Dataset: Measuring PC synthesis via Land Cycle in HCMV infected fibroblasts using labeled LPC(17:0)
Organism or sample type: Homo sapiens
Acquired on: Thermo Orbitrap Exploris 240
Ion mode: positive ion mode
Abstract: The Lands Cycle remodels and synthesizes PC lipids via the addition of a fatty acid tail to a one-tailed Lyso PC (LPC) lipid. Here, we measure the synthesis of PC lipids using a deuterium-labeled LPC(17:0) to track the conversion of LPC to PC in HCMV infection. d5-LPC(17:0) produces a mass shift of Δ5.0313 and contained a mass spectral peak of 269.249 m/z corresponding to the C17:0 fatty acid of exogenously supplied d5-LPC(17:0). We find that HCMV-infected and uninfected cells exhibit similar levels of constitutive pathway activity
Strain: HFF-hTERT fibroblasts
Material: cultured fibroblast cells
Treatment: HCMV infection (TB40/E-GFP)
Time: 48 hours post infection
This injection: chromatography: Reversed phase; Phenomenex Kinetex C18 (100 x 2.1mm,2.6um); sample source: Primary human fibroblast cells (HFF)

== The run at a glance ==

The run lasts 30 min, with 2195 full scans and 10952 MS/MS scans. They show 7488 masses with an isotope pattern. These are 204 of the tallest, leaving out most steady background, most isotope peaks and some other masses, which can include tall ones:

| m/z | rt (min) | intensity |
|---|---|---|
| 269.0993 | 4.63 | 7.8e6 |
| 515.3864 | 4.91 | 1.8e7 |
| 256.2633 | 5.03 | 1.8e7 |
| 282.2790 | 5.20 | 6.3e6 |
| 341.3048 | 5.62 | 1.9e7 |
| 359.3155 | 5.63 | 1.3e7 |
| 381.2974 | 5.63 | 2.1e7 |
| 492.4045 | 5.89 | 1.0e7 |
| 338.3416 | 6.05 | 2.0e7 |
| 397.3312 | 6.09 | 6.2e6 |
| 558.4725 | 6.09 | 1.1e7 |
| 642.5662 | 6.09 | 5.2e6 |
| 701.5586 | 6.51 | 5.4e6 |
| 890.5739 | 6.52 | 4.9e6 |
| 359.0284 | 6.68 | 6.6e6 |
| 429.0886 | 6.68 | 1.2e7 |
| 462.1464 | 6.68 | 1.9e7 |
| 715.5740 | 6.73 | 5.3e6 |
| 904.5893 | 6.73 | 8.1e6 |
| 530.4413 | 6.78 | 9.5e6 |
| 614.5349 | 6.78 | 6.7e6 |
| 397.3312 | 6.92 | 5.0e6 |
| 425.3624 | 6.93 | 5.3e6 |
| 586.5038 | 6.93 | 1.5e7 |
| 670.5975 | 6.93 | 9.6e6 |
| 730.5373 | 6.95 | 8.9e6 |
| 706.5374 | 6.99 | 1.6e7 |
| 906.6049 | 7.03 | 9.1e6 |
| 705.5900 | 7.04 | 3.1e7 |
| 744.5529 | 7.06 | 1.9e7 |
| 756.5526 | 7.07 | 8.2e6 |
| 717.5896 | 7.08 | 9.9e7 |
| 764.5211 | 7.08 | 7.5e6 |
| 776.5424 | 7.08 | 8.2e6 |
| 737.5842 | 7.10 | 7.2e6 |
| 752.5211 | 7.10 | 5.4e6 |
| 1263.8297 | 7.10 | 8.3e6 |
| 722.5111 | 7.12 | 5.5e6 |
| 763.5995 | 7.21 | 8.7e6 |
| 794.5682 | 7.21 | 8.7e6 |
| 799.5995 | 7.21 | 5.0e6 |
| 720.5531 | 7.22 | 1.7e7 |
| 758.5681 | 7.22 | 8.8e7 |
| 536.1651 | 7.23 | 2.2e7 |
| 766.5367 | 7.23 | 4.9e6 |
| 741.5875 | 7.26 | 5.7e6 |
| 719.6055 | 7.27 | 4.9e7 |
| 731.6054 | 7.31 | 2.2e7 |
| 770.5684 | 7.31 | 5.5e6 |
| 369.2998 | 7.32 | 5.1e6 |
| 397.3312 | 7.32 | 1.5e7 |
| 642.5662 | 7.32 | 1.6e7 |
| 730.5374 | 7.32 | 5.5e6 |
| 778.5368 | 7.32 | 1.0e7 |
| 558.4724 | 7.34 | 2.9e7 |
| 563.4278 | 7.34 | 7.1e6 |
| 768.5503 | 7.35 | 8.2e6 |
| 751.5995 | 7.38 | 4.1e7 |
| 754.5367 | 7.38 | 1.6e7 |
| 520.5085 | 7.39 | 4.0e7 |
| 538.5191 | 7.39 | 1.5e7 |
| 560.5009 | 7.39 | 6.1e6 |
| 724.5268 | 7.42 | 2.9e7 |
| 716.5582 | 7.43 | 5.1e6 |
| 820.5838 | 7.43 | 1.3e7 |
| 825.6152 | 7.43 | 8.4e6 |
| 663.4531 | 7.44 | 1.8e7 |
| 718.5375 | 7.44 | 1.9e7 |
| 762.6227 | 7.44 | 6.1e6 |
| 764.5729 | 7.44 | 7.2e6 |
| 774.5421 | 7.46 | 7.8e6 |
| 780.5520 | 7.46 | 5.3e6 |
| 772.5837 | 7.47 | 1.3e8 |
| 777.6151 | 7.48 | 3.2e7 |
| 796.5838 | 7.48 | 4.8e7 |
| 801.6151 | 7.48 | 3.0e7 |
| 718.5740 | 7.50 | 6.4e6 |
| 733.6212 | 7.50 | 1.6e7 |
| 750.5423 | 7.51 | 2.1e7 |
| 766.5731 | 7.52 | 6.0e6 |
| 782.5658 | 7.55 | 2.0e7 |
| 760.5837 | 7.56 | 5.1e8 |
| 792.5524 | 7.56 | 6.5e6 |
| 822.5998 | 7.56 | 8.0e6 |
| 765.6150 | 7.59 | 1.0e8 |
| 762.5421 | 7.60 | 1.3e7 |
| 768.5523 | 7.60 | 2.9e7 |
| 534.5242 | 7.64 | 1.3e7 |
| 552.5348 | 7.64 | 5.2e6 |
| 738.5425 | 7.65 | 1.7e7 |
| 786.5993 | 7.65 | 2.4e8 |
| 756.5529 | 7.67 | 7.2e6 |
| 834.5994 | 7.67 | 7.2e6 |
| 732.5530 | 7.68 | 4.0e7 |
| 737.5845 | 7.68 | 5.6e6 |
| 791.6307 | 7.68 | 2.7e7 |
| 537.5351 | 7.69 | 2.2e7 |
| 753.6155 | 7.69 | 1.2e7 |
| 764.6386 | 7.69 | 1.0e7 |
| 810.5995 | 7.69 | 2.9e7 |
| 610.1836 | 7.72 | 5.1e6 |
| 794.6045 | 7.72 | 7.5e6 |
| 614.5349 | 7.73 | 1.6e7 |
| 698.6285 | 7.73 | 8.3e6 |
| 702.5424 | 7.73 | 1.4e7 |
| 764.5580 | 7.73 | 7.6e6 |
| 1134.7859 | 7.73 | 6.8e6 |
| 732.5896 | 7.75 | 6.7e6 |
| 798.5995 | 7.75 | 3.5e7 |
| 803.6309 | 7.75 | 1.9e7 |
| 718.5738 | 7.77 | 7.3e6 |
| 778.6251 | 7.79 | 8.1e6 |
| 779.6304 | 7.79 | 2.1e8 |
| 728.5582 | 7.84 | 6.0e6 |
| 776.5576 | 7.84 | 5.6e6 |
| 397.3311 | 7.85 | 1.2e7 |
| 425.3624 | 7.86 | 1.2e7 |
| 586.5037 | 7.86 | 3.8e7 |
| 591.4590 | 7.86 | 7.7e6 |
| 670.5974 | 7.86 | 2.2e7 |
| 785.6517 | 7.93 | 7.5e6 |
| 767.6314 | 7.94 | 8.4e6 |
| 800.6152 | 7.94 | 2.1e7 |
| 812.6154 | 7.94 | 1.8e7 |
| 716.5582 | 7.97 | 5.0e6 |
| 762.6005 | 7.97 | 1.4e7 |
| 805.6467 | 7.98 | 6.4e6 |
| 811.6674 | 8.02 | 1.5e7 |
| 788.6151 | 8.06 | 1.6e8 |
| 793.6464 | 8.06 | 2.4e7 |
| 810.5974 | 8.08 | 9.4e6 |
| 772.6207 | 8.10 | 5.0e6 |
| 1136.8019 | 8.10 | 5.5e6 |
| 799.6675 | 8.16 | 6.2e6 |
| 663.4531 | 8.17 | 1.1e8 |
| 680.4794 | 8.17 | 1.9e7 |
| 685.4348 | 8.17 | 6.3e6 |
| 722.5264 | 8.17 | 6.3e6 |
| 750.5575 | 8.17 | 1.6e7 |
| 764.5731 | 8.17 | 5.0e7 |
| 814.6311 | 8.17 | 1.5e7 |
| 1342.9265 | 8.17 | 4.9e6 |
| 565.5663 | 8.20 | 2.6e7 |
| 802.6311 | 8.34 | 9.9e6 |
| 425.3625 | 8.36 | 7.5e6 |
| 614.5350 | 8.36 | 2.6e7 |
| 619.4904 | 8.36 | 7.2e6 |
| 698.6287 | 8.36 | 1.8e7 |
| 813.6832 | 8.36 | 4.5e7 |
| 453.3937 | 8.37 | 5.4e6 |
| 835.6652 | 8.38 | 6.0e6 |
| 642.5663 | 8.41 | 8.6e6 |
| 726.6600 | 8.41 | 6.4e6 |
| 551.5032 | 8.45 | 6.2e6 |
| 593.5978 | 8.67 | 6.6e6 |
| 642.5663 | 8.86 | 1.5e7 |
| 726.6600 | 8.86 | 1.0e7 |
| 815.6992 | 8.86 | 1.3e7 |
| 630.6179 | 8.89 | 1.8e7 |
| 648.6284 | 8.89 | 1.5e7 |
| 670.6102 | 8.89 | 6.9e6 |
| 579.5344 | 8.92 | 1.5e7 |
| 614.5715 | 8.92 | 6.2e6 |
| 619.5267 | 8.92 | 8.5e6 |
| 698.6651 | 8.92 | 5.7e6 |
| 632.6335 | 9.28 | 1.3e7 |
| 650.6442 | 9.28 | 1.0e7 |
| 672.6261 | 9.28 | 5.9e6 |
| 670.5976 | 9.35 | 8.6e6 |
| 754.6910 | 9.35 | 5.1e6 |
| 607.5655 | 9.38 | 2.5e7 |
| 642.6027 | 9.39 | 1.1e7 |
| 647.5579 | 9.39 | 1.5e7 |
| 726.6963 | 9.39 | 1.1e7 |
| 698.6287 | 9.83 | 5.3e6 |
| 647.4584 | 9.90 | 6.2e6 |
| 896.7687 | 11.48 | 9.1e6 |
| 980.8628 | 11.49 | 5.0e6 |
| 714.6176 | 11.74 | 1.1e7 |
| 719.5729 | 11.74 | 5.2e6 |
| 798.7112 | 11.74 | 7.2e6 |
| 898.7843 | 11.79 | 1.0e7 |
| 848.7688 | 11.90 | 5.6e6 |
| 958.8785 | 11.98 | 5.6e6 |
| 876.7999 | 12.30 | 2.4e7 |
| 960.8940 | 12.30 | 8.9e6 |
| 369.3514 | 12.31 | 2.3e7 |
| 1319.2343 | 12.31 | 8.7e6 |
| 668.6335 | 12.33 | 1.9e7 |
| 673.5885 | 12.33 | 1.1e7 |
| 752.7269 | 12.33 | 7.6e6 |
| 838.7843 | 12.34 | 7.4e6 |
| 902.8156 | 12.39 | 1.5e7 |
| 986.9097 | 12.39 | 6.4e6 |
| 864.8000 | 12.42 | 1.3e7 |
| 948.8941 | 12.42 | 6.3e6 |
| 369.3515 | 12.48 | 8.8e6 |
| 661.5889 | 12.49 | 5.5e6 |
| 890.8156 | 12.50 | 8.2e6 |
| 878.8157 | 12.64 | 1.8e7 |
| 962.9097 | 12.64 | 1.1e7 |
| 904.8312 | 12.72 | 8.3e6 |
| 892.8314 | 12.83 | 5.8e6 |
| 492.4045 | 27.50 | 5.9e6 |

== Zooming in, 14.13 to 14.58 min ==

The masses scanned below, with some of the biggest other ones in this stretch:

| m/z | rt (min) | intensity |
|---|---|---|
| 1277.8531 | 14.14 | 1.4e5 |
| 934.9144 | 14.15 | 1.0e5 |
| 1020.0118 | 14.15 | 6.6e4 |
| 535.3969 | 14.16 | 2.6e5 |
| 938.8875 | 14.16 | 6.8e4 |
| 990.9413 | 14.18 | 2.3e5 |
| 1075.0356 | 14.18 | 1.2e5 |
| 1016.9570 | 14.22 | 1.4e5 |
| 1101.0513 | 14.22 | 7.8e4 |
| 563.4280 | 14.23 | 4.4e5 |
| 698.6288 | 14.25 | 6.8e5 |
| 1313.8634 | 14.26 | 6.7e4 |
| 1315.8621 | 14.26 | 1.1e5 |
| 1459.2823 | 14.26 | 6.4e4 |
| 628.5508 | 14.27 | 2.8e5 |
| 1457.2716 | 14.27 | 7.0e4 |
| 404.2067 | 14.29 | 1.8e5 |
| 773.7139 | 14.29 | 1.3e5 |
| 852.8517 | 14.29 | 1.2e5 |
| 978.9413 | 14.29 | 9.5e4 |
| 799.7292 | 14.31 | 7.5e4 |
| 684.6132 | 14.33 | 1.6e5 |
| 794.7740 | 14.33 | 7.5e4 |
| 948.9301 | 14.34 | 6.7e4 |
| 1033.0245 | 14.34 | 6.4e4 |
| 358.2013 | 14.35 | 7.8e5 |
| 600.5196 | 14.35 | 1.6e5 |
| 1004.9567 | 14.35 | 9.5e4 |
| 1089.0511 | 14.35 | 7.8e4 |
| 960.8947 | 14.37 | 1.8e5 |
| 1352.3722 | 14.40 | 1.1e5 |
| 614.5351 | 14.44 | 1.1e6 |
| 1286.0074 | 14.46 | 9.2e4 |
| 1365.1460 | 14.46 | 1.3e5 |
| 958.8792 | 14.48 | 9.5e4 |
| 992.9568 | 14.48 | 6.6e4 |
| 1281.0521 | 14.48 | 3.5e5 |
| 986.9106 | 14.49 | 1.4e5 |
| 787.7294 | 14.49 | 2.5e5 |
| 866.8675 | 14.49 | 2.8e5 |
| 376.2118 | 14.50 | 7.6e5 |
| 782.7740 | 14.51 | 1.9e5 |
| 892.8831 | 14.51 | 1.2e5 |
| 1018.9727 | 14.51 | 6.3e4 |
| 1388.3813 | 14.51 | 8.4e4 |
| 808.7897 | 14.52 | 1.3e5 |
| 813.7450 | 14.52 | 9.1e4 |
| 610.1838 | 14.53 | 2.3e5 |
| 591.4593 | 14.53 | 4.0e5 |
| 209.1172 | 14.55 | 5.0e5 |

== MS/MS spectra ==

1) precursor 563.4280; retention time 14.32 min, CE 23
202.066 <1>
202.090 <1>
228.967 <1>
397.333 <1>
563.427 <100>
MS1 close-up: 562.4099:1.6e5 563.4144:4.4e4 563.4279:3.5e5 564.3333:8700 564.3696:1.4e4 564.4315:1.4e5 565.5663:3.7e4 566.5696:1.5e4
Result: Ion formula probably C32H60NaO6+. This ion alone may not settle the call.

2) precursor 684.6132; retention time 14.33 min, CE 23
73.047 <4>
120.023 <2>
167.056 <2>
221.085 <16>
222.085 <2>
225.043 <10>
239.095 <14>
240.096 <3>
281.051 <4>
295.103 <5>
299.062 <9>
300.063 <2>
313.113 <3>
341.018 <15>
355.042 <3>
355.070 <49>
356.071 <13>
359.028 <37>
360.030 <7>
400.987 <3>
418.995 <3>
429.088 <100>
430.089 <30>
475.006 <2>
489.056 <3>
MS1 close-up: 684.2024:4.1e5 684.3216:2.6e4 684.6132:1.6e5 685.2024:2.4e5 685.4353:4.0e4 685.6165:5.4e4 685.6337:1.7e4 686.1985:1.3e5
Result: Likely siloxane background ion. The spectrum may be mixed.

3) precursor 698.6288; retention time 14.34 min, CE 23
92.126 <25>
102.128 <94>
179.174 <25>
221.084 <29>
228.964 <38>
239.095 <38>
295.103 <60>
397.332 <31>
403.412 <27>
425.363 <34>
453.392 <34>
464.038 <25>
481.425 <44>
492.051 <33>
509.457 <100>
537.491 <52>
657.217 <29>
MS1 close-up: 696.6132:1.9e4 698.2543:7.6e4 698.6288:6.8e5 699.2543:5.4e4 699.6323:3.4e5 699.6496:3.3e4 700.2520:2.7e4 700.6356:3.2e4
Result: Composition C42H84NO6+; not identified further. This scan alone may not settle the call.

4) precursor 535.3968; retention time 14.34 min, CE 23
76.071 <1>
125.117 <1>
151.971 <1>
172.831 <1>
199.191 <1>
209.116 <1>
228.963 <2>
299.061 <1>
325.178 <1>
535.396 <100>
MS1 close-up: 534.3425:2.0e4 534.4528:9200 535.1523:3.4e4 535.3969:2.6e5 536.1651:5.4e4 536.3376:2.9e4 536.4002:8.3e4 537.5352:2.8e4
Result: Ion formula probably C30H56NaO6+. This ion alone may not settle the call.

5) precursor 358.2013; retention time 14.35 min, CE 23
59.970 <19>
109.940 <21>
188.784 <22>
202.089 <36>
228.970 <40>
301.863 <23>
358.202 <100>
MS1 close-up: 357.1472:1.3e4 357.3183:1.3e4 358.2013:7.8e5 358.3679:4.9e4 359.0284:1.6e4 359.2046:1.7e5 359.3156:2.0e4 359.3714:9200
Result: Ion formula probably C21H28NO4+. This scan alone may not settle the call.

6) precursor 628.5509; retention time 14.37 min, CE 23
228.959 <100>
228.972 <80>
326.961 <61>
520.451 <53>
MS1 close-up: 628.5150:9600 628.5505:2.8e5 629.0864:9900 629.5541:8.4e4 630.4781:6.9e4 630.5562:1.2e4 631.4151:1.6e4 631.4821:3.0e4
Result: Ion formula probably C37H74NO6+. This scan alone may not settle the call. Some main peaks are unassigned, so the spectrum may be mixed.

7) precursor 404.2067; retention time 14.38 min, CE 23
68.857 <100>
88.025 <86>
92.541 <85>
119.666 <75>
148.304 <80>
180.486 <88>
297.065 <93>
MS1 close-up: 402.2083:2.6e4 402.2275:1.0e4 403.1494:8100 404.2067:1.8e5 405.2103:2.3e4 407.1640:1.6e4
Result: Ion formula probably C22H30NO6+. This scan alone may not settle the call. Some main peaks are unassigned, so the spectrum may be mixed.

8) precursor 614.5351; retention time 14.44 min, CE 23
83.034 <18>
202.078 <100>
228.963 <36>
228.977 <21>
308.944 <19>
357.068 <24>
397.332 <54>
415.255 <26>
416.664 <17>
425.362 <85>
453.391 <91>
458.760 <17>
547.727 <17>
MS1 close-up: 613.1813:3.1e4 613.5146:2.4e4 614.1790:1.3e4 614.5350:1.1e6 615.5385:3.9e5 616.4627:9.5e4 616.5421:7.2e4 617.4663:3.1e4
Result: Composition C36H72NO6+; not identified further. This scan alone may not settle the call.

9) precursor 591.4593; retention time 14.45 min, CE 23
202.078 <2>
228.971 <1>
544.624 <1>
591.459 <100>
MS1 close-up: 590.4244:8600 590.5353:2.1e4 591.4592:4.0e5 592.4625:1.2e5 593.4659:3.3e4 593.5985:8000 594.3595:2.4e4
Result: Ion formula probably C34H64NaO6+. This scan alone may not settle the call.

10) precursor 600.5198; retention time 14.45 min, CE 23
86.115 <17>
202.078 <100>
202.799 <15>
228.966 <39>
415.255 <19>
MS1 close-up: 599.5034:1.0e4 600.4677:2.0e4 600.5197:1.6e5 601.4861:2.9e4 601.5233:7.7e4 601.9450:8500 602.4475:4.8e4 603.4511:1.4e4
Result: Ion formula probably C35H70NO6+. This scan alone may not settle the call.

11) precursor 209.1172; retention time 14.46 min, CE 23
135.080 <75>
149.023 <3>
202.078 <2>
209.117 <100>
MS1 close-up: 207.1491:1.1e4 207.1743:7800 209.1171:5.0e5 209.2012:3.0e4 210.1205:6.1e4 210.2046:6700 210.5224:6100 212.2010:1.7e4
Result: Ion C12H17O3+, likely [M+H]+ of C12H16O3; structure open.
Assigned peaks: m/z 135.080 C9H11O+ loss of C3H6O2; m/z 209.117 precursor

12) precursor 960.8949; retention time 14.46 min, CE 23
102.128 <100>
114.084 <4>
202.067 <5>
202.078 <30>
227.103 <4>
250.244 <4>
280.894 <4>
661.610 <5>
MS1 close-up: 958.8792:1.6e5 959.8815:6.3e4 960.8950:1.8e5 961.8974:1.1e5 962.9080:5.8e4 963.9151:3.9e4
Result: Ion formula probably C61H118NO6+.

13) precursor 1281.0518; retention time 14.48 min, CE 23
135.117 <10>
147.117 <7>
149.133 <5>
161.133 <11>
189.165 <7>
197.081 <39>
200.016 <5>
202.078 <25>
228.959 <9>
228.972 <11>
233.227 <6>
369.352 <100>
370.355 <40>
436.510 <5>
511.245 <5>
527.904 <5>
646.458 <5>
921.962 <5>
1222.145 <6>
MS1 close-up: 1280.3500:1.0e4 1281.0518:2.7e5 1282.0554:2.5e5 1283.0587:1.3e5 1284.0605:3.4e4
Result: No confident match or formula.

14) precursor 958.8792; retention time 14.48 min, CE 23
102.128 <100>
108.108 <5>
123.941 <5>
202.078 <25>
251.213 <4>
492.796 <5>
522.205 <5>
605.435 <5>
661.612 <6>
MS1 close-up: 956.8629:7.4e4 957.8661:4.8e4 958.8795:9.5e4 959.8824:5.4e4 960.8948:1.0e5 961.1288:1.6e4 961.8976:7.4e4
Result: Ion formula probably C61H116NO6+.
Assigned peaks: m/z 202.078 C16H10+•; m/z 661.612 C43H81O4+

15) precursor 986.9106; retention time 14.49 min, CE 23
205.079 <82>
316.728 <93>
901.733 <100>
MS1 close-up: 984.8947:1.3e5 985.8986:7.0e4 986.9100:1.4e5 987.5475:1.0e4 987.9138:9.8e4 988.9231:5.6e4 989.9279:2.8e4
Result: Ion formula probably C63H120NO6+. Some main peaks are unassigned, so the spectrum may be mixed.

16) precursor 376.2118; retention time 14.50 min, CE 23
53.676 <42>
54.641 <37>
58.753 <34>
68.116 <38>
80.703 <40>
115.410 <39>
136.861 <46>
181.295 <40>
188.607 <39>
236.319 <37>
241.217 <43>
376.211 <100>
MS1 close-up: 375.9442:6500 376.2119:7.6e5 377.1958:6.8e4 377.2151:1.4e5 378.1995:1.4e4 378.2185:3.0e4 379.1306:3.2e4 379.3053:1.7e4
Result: Ion formula probably C21H30NO5+. This scan alone may not settle the call. Some main peaks are unassigned, so the spectrum may be mixed.

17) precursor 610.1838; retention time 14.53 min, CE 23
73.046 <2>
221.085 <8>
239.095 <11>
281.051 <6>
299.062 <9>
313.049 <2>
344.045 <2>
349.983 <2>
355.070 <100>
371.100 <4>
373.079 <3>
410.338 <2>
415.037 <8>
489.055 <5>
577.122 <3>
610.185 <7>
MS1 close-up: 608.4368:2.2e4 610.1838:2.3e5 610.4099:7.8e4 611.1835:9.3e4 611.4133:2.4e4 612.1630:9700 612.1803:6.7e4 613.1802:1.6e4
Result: Likely siloxane background ion.

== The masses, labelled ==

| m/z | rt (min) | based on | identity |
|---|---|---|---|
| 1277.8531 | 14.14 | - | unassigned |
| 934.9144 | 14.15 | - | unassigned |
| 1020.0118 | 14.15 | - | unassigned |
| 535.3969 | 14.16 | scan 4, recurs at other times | tentatively C30H56NaO6+ (perhaps background, or a peak's tail) |
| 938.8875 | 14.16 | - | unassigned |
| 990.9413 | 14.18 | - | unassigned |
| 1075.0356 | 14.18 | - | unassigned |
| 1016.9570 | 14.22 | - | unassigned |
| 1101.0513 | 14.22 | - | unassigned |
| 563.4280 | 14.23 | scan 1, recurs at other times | tentatively C32H60NaO6+ (perhaps background, or a peak's tail) |
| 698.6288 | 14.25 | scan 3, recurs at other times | probably C42H84NO6+ (perhaps background, or a peak's tail) |
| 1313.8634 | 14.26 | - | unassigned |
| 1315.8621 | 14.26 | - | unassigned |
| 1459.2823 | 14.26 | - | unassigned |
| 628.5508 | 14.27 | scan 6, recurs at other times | tentatively C37H74NO6+ (the spectrum may be mixed) (perhaps background, or a peak's tail) |
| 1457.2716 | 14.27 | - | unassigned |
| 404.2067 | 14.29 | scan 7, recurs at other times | tentatively C22H30NO6+ (the spectrum may be mixed) (perhaps background, or a peak's tail) |
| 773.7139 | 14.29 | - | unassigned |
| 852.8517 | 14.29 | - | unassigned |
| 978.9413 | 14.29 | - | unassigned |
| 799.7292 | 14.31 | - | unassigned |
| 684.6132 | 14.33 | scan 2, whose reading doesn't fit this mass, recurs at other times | unassigned (perhaps background, or a peak's tail) |
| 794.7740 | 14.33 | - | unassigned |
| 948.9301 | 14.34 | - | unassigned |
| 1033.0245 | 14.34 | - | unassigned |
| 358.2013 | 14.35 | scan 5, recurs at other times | tentatively C21H28NO4+ (perhaps background, or a peak's tail) |
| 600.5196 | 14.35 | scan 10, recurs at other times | tentatively C35H70NO6+ (perhaps background, or a peak's tail) |
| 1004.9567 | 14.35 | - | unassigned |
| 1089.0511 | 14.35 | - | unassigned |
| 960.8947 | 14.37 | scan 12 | tentatively C61H118NO6+ |
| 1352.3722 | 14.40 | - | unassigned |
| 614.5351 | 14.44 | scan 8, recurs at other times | probably C36H72NO6+ (perhaps background, or a peak's tail) |
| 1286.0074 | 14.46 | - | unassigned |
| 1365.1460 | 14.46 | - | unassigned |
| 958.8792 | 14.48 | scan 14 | tentatively C61H116NO6+ |
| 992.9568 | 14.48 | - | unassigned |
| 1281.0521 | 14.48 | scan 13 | unassigned |
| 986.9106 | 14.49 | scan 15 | tentatively C63H120NO6+ (the spectrum may be mixed) |
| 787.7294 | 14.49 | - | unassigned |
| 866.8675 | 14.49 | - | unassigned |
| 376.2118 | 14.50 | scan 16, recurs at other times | tentatively C21H30NO5+ (the spectrum may be mixed) (perhaps background, or a peak's tail) |
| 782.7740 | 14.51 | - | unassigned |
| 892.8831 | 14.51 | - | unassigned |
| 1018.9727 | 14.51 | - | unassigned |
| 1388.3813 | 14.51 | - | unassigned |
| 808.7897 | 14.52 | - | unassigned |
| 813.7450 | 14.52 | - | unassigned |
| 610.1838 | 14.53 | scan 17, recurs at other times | probably a siloxane background ion (perhaps background, or a peak's tail) |
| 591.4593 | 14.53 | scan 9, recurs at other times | tentatively C34H64NaO6+ (perhaps background, or a peak's tail) |
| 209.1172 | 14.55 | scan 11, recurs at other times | probably C12H16O3 [M+H]+ (perhaps background, or a peak's tail) |